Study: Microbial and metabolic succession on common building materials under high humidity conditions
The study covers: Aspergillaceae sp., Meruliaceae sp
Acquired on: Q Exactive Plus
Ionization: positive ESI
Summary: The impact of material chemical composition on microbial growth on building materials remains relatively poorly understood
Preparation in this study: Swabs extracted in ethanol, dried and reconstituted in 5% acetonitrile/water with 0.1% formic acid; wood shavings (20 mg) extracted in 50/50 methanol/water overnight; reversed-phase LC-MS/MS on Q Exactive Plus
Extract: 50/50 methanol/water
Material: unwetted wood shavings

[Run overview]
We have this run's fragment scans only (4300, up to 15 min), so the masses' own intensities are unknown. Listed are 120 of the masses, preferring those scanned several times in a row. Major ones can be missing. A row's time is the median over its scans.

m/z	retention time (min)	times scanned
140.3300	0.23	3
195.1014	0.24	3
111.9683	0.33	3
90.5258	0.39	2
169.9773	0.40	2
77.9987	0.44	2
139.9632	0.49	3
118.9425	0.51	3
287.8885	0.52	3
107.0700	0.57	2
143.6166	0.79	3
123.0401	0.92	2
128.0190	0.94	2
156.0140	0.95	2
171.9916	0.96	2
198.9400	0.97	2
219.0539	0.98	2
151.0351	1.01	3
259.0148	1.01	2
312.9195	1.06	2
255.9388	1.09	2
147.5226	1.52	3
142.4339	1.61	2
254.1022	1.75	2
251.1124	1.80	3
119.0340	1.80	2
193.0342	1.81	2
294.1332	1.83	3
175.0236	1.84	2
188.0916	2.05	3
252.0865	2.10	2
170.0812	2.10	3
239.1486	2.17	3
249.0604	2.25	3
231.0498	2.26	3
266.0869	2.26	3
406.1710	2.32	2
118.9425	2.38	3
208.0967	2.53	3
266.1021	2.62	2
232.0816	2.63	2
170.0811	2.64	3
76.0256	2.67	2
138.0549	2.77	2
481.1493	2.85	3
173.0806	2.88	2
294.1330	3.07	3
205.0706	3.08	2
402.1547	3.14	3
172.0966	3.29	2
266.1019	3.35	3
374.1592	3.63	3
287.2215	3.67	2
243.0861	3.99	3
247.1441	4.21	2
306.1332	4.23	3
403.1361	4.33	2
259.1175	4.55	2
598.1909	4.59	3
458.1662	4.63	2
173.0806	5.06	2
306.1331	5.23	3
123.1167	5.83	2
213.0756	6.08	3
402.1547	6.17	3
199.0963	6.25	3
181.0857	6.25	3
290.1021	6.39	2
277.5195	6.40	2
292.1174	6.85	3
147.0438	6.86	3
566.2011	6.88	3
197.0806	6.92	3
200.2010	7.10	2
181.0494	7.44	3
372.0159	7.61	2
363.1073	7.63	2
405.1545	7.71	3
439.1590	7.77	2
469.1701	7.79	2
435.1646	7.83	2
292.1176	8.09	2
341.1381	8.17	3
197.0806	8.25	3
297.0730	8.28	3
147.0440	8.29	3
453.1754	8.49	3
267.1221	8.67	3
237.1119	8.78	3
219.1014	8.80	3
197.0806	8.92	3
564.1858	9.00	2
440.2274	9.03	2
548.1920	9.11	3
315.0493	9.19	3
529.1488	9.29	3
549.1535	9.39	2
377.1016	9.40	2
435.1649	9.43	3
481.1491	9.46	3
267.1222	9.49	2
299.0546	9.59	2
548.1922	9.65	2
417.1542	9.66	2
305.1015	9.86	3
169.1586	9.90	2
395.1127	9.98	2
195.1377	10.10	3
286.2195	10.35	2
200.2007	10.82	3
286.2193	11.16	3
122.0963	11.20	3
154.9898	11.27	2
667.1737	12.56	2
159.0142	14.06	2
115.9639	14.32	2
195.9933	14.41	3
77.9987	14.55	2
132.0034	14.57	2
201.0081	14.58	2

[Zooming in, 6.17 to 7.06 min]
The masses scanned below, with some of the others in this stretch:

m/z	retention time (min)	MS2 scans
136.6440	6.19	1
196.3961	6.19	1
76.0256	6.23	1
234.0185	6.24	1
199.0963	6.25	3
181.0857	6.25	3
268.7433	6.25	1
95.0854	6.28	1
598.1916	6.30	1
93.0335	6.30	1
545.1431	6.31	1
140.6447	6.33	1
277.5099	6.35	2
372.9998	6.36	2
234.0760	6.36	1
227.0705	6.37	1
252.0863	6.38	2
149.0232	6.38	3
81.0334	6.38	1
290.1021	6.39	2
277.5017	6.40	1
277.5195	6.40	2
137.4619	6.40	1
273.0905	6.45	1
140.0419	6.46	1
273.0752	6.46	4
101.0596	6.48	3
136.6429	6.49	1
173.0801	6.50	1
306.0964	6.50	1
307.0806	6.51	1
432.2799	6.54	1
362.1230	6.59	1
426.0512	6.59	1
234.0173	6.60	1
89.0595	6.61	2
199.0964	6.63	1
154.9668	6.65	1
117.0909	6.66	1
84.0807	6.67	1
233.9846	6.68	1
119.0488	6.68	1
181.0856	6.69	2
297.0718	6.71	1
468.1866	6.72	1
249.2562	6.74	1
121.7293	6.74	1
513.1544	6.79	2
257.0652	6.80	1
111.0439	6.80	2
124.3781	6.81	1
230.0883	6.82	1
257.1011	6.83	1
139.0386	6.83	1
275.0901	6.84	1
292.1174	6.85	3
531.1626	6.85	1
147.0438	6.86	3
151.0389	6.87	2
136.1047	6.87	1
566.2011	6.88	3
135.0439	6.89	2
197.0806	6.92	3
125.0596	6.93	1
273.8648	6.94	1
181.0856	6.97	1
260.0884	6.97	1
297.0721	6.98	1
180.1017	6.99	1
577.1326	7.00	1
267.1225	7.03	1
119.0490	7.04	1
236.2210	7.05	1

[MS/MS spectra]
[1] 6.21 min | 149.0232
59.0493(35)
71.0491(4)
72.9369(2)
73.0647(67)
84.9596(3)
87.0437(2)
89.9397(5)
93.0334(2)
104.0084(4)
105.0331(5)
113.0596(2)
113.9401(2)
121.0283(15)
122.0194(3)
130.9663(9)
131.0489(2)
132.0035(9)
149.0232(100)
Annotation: Best ion formula, uncertain: C8H5O3+. May be an in-source fragment.

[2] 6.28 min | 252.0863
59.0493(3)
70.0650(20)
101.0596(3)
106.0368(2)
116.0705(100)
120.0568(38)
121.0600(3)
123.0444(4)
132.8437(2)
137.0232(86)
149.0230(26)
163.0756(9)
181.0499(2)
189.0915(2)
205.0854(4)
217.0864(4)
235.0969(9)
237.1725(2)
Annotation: C12H14NO5+; most likely C12H13NO5 as [M+H]+. No structure assigned. (p = 0.98). Class: Carboxylic acids and derivatives.
Assigned peaks:
- 163.0756: C10H11O2+ loss of C2H3NO3
- 149.0230: C8H5O3+
- 137.0232: C7H5O3+
- 123.0444: C7H7O2+
- 120.0568: C8H8O+•
- 116.0705: C5H10NO2+
- 70.0650: C4H8N+
Structure candidates for C12H13NO5 [M+H]+, most likely first:
- 1-(2,4-dihydroxybenzoyl)pyrrolidine-2-carboxylic acid, O=C(O)C1CCCN1C(=O)c1ccc(O)cc1O, p=0.12
- not listed, p=0.88

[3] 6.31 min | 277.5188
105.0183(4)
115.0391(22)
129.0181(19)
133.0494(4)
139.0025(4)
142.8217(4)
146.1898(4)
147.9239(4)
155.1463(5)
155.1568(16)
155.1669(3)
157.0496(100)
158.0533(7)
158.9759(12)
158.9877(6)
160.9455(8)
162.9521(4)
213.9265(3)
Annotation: Unassigned.

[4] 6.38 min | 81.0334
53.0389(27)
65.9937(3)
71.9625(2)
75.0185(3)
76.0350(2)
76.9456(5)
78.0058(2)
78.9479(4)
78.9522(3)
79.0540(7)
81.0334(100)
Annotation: Composition C5H5O+; not identified further. May be an in-source fragment. (p = 0.94).
Assigned peaks:
- 81.0334: C5H5O+ precursor
- 53.0389: C4H5+ loss of CO

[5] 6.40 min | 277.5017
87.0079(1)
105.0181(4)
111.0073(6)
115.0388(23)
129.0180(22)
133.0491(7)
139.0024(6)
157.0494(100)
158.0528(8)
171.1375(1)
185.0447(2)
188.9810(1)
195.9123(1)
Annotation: No annotation.

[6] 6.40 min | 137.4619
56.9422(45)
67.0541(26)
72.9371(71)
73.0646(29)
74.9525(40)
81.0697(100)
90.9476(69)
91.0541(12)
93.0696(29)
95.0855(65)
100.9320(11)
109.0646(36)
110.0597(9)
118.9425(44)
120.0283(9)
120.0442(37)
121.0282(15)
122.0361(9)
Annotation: Unassigned.

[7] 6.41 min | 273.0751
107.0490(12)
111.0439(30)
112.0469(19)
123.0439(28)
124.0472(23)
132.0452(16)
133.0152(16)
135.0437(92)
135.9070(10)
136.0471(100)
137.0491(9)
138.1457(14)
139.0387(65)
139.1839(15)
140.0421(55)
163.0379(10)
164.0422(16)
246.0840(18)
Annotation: C15H13O5+; most likely C15H12O5 as [M+H]+. No structure assigned. Some main peaks are unassigned, so the spectrum may be mixed.

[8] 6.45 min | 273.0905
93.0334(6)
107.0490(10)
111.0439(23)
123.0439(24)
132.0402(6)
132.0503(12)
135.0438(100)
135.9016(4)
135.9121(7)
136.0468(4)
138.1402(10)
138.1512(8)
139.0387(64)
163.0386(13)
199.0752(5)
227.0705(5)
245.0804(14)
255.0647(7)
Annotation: Fragments with one fitting formula: 139.0387 C7H7O3+, 123.0439 C7H7O2+, 111.0439 C6H7O2+, 107.0490 C7H7O+, 93.0334 C6H5O+. Ranked ion formulas (unconfirmed): C11H17N2O4S+ 0.29.

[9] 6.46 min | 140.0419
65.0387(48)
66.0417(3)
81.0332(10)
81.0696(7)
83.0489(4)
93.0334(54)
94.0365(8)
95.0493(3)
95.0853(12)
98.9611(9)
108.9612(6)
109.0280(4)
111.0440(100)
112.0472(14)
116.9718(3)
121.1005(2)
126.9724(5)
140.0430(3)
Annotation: Tentatively 3,4-Dihydroxybenzaldehyde, O=Cc1ccc(O)c(O)c1 (C7H6O3, [M+H]+). The selected precursor is its M+1 isotope peak. (p = 0.53)

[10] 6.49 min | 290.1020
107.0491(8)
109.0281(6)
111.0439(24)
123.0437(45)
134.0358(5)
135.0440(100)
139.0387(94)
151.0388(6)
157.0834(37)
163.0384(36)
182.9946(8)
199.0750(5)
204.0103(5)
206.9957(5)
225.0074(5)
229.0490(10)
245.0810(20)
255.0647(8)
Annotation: Composition C15H16NO5+; not identified further. (p = 1.00).
Assigned peaks:
- 255.0647: C15H11O4+ loss of H2O + NH3
- 245.0810: C14H13O4+ loss of CH3NO
- 229.0490: C13H9O4+ loss of C2H7NO
- 199.0750: C13H11O2+ loss of C2H5NO3
- 163.0384: C9H7O3+
- 151.0388: C8H7O3+
- 139.0387: C7H7O3+
- 135.0440: C8H7O2+
- 123.0437: C7H7O2+
- 111.0439: C6H7O2+
- 109.0281: C6H5O2+
- 107.0491: C7H7O+

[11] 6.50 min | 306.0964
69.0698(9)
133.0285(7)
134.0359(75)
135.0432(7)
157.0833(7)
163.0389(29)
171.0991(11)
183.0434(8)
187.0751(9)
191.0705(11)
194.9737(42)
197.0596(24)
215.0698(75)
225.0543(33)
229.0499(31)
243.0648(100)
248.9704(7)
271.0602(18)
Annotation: Best ion formula, uncertain: C15H16NO6+. (p = 0.57).
Assigned peaks:
- 271.0602: C15H11O5+ loss of H2O + NH3
- 243.0648: C14H11O4+ loss of CH5NO2
- 229.0499: C13H9O4+ loss of C2H7NO2
- 225.0543: C14H9O3+
- 215.0698: C13H11O3+ loss of C2H5NO3
- 197.0596: C13H9O2+
- 191.0705: C11H11O3+
- 187.0751: C12H11O2+
- 183.0434: C12H7O2+
- 163.0389: C9H7O3+
- 135.0432: C8H7O2+
- 134.0359: C8H6O2+•
- 133.0285: C8H5O2+
- 69.0698: C5H9+

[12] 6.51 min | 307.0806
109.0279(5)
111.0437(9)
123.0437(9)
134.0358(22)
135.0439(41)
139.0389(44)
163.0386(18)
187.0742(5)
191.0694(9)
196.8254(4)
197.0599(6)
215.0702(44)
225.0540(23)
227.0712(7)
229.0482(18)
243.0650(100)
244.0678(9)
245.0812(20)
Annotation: C15H15O7+; most likely C15H14O7 as [M+H]+. No structure assigned. (p = 0.73).
Assigned peaks:
- 245.0812: C14H13O4+ loss of CH2O3
- 243.0650: C14H11O4+ loss of CH2O2 + H2O
- 229.0482: C13H9O4+ loss of C2H6O3
- 225.0540: C14H9O3+
- 215.0702: C13H11O3+ loss of C2H4O4
- 197.0599: C13H9O2+
- 191.0694: C11H11O3+
- 187.0742: C12H11O2+
- 163.0386: C9H7O3+
- 139.0389: C7H7O3+
- 135.0439: C8H7O2+
- 134.0358: C8H6O2+•
- 123.0437: C7H7O2+
- 111.0437: C6H7O2+
- 109.0279: C6H5O2+

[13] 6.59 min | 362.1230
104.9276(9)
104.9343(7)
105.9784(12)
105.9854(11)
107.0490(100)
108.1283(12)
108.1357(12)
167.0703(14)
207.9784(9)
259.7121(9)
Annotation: Best ion formula, uncertain: C18H20NO7+. (p = 0.65).
Assigned peaks:
- 167.0703: C9H11O3+
- 107.0490: C7H7O+

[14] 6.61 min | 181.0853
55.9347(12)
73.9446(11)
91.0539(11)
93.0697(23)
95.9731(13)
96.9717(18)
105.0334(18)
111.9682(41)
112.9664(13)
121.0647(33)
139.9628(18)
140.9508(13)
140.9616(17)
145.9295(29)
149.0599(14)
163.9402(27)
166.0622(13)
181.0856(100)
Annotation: Composition C10H13O3+; not identified further.

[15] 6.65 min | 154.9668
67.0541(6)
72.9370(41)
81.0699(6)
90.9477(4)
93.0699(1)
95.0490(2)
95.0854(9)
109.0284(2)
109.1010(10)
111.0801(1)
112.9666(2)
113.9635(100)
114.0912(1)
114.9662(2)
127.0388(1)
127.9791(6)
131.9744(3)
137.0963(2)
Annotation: Reads as inorganic or metal-containing ion. (p = 0.80)

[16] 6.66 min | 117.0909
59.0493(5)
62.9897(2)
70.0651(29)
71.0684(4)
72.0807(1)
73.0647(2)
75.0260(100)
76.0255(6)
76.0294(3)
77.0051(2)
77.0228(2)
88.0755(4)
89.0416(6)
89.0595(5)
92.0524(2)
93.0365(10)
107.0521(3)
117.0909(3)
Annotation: Fragments with one fitting formula: 89.0595 C4H9O2+, 70.0651 C4H8N+, 59.0493 C3H7O+. Commonly read as 70.0651 (proline immonium), though other structures fit.

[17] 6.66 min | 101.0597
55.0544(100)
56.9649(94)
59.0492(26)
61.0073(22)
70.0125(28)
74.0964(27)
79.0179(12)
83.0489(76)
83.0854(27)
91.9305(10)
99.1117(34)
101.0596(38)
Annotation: Composition C5H9O2+; not identified further. May be an in-source fragment.

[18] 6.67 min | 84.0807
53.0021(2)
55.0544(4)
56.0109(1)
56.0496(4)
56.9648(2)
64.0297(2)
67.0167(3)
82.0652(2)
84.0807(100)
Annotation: Composition C5H10N+; not identified further.

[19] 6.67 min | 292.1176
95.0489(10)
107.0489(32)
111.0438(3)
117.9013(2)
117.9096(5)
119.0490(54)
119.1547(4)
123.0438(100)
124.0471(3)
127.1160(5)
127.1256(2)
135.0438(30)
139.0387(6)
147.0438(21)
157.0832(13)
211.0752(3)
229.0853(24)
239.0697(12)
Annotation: C15H18NO5+; most likely C15H14O5 as [M+NH4]+. No structure assigned. (p = 0.98).
Assigned peaks:
- 239.0697: C15H11O3+ loss of 2 H2O + NH3
- 229.0853: C14H13O3+ loss of CH5NO2
- 147.0438: C9H7O2+
- 139.0387: C7H7O3+
- 135.0438: C8H7O2+
- 123.0438: C7H7O2+
- 119.0490: C8H7O+
- 107.0489: C7H7O+
- 95.0489: C6H7O+

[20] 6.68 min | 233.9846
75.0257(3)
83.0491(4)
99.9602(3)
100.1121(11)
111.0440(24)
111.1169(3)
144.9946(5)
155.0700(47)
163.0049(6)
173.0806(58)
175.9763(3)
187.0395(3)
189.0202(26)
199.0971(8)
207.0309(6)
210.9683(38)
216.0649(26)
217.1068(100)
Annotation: Unknown.

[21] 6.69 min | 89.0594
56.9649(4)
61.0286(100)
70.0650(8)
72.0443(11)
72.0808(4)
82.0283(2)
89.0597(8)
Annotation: [M+H]+ of C4H8O2; a weak lead is Ethyl acetate, CCOC(C)=O or something close to it. (p = 0.51).
Assigned peaks:
- 89.0597: C4H9O2+ precursor
- 61.0286: C2H5O2+ loss of C2H4
Structure candidates for C4H8O2 [M+H]+, most likely first:
- Ethyl acetate, CCOC(C)=O, p=0.42
- not listed, p=0.58

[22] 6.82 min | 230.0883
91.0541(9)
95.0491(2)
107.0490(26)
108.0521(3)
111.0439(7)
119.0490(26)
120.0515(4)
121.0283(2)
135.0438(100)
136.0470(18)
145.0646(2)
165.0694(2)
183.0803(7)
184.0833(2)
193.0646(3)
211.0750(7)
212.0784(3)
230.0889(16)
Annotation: Tentatively O=C1C=C(C=Cc2ccc(O)cc2)C=C(O)C1 (C14H12O3, [M+H]+). (p = 0.65) Class: Stilbenes. The selected precursor is its M+1 isotope peak.

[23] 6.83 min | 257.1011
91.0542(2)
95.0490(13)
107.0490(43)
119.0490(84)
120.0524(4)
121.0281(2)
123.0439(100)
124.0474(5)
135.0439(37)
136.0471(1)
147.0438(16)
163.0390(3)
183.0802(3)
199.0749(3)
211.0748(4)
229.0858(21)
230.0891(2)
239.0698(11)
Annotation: Mass differences fit C6H10O5 to 95.0490. Fragments with one fitting formula: 123.0439 C7H7O2+, 107.0490 C7H7O+, 95.0490 C6H7O+. Ranked ion formulas (unconfirmed): C12H17O6+ 0.18.

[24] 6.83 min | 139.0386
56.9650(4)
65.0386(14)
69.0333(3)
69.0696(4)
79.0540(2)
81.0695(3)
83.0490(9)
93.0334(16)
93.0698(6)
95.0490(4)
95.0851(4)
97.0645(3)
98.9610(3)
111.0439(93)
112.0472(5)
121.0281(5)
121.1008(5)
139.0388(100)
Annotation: [M+H]+ of C7H6O3; a weak lead is 3,4-Dihydroxybenzaldehyde, O=Cc1ccc(O)c(O)c1 or something close to it. (p = 0.60).
Assigned peaks:
- 139.0388: C7H7O3+ precursor
- 121.0281: C7H5O2+ loss of H2O
- 111.0439: C6H7O2+ loss of CO
- 95.0490: C6H7O+ loss of CO2
- 93.0334: C6H5O+ loss of CH2O2
- 83.0490: C5H7O+ loss of C2O2
- 65.0386: C5H5+ loss of C2H2O3
Structure candidates for C7H6O3 [M+H]+, most likely first:
- 3,4-Dihydroxybenzaldehyde, O=Cc1ccc(O)c(O)c1, p=0.30
- 2,3-Dihydroxybenzaldehyde, O=Cc1cccc(O)c1O, p=0.06
- 2,5-Dihydroxybenzaldehyde, O=Cc1cc(O)ccc1O, p=0.04
- not listed, p=0.60

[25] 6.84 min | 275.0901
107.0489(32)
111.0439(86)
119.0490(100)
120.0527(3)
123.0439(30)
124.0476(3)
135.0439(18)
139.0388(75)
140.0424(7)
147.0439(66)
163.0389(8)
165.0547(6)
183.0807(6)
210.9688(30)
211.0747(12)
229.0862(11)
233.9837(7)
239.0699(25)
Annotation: Appears at about the same time as scan 19, and the two masses fit one molecule, C15H14O5, as [M+NH4]+ there and [M+H]+ here. That would make the ion C15H15O5+.
Assigned peaks:
- 239.0699: C15H11O3+ loss of 2 H2O
- 229.0862: C14H13O3+ loss of CH2O2
- 211.0747: C14H11O2+ loss of CH2O2 + H2O
- 183.0807: C13H11O+ loss of C2H4O4
- 165.0547: C9H9O3+
- 163.0389: C9H7O3+
- 147.0439: C9H7O2+
- 139.0388: C7H7O3+
- 135.0439: C8H7O2+
- 123.0439: C7H7O2+
- 119.0490: C8H7O+
- 111.0439: C6H7O2+
- 107.0489: C7H7O+

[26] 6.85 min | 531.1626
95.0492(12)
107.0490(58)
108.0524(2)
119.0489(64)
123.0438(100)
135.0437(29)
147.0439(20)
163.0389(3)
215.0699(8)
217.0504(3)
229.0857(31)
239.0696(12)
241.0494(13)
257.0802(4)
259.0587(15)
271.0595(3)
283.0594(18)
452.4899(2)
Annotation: Best ion formula, uncertain: C30H27O9+. This ion alone may not settle the call. (p = 0.51).
Assigned peaks:
- 283.0594: C16H11O5+
- 241.0494: C14H9O4+
- 239.0696: C15H11O3+
- 229.0857: C14H13O3+
- 215.0699: C13H11O3+
- 147.0439: C9H7O2+
- 135.0437: C8H7O2+
- 123.0438: C7H7O2+
- 119.0489: C8H7O+
- 107.0490: C7H7O+
- 95.0492: C6H7O+

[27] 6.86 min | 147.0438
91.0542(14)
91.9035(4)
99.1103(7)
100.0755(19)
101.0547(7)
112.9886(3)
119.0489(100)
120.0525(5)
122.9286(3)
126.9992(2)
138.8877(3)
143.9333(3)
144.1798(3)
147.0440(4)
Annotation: Composition C9H7O2+; not identified further. This scan alone may not settle the call. (p = 0.94).
Assigned peaks:
- 147.0440: C9H7O2+ precursor
- 119.0489: C8H7O+ loss of CO
- 91.0542: C7H7+ loss of C2O2

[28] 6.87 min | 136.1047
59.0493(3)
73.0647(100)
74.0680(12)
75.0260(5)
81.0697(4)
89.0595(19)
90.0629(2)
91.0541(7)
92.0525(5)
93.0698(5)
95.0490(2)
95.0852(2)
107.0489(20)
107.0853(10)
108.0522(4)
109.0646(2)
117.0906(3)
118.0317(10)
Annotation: Likely 2-(2-Ethoxyethoxy)ethanol, CCOCCOCCO (C6H14O3, [M+H]+). The selected precursor is its M+1 isotope peak. (p = 0.76)

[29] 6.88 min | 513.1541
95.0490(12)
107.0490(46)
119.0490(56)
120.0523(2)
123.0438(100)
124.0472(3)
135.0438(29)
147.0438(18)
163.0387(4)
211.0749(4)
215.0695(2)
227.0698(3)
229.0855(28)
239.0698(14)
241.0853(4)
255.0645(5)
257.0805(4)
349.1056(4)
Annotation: C30H25O8+; most likely C30H24O8 as [M+H]+. No structure assigned. (p = 0.95).
Assigned peaks:
- 255.0645: C15H11O4+
- 241.0853: C15H13O3+
- 239.0698: C15H11O3+
- 229.0855: C14H13O3+
- 211.0749: C14H11O2+
- 147.0438: C9H7O2+
- 135.0438: C8H7O2+
- 123.0438: C7H7O2+
- 119.0490: C8H7O+
- 107.0490: C7H7O+
- 95.0490: C6H7O+

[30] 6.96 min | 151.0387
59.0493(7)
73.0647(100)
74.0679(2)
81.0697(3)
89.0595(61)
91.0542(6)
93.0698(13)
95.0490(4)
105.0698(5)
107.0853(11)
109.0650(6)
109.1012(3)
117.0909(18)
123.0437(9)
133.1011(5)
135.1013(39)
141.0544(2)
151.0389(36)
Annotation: Composition C8H7O3+; not identified further. This ion alone may not settle the call. Some main peaks are unassigned, so the spectrum may be mixed.

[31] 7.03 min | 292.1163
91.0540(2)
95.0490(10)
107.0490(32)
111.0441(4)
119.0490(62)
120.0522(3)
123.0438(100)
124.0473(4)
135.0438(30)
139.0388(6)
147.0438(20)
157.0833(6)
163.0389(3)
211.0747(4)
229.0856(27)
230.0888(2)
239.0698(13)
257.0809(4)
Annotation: C15H18NO5+; most likely C15H14O5 as [M+NH4]+. No structure assigned. (p = 0.99).
Assigned peaks:
- 257.0809: C15H13O4+ loss of H2O + NH3
- 239.0698: C15H11O3+ loss of 2 H2O + NH3
- 229.0856: C14H13O3+ loss of CH5NO2
- 211.0747: C14H11O2+
- 147.0438: C9H7O2+
- 139.0388: C7H7O3+
- 135.0438: C8H7O2+
- 123.0438: C7H7O2+
- 119.0490: C8H7O+
- 111.0441: C6H7O2+
- 107.0490: C7H7O+
- 95.0490: C6H7O+

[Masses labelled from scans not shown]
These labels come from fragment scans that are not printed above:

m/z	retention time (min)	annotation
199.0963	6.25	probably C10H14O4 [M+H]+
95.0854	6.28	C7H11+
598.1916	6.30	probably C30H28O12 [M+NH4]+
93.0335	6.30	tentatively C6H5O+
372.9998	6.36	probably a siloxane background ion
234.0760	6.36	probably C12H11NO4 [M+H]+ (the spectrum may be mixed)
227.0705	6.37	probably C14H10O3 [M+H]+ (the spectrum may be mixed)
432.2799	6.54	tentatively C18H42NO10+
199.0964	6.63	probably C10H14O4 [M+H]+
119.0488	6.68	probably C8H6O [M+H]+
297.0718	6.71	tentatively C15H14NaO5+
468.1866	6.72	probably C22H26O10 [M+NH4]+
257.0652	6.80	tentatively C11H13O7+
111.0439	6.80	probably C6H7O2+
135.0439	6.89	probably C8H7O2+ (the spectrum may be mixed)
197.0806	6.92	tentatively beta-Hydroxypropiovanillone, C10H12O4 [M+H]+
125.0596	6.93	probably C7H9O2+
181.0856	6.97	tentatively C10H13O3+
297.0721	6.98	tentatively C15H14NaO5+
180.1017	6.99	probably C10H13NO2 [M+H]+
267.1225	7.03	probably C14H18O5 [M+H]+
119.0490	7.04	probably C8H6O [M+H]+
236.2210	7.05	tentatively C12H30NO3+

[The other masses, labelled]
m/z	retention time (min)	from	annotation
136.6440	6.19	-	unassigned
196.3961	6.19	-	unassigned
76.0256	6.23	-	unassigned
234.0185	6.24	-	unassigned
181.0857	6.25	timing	probably [M+H-H2O]+ of the molecule that gives 199.0963 (C10H14O4)
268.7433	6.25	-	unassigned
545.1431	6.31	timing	probably [M+H-2H2O]+ of the molecule that gives 598.1916 (C30H28O12)
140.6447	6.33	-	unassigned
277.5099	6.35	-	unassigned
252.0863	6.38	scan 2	probably C12H13NO5 [M+H]+
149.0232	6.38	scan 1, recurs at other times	tentatively C8H5O3+ (perhaps background, or a peak's tail)
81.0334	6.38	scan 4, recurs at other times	probably C5H5O+ (perhaps background, or a peak's tail)
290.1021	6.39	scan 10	C15H16NO5+
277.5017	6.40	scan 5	unassigned
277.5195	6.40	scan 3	unassigned
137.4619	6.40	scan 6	unassigned
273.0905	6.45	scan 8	unassigned
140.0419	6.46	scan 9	perhaps an isotope peak of C7H7O3+
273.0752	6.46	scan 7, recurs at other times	probably C15H12O5 [M+H]+ (the spectrum may be mixed) (perhaps background, or a peak's tail)
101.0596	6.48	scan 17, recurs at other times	probably C5H9O2+ (perhaps background, or a peak's tail)
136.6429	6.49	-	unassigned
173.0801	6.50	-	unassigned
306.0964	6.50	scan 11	tentatively C15H16NO6+
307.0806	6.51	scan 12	probably C15H14O7 [M+H]+
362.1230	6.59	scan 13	tentatively C18H20NO7+
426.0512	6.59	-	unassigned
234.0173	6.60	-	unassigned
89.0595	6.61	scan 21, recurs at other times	tentatively Ethyl acetate or an isomer, C4H8O2 [M+H]+, usually a lab contaminant (perhaps background, or a peak's tail)
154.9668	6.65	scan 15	probably an inorganic or metal-containing ion
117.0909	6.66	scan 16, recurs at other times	unassigned (perhaps background, or a peak's tail)
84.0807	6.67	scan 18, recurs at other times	probably C5H10N+ (perhaps background, or a peak's tail)
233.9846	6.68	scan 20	unassigned
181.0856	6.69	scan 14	probably C10H13O3+
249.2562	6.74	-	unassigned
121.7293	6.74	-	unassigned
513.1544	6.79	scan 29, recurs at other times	probably C30H24O8 [M+H]+ (perhaps background, or a peak's tail)
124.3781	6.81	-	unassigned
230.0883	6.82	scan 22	perhaps an isotope peak of C14H13O3+
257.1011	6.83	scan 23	unassigned
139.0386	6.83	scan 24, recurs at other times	tentatively 3,4-Dihydroxybenzaldehyde or an isomer, C7H6O3 [M+H]+ (perhaps background, or a peak's tail)
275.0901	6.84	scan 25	probably C15H14O5 [M+H]+
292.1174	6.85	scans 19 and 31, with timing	probably [M+NH4]+ of the molecule that gives 275.0901 (C15H14O5)
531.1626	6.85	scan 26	tentatively C30H27O9+
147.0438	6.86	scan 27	probably C9H7O2+
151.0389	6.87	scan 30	probably C8H7O3+ (the spectrum may be mixed)
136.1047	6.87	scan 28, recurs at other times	perhaps an isotope peak of C6H15O3+ (perhaps background, or a peak's tail)
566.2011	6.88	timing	probably [2M+NH4]+ of the molecule that gives 275.0901 (C15H14O5)
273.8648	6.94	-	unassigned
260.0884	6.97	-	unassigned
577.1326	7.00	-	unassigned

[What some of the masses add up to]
- At 6.25 min, 2 masses probably come from one molecule, C10H14O4: 199.0963 [M+H]+ and 181.0857 [M+H-H2O]+.
- At 6.30 min, 2 masses probably come from one molecule, C30H28O12: 598.1916 [M+NH4]+ and 545.1431 [M+H-2H2O]+.
- At 6.84 min, 3 masses probably come from one molecule, C15H14O5: 275.0901 [M+H]+, 292.1174 [M+NH4]+ and 566.2011 [2M+NH4]+.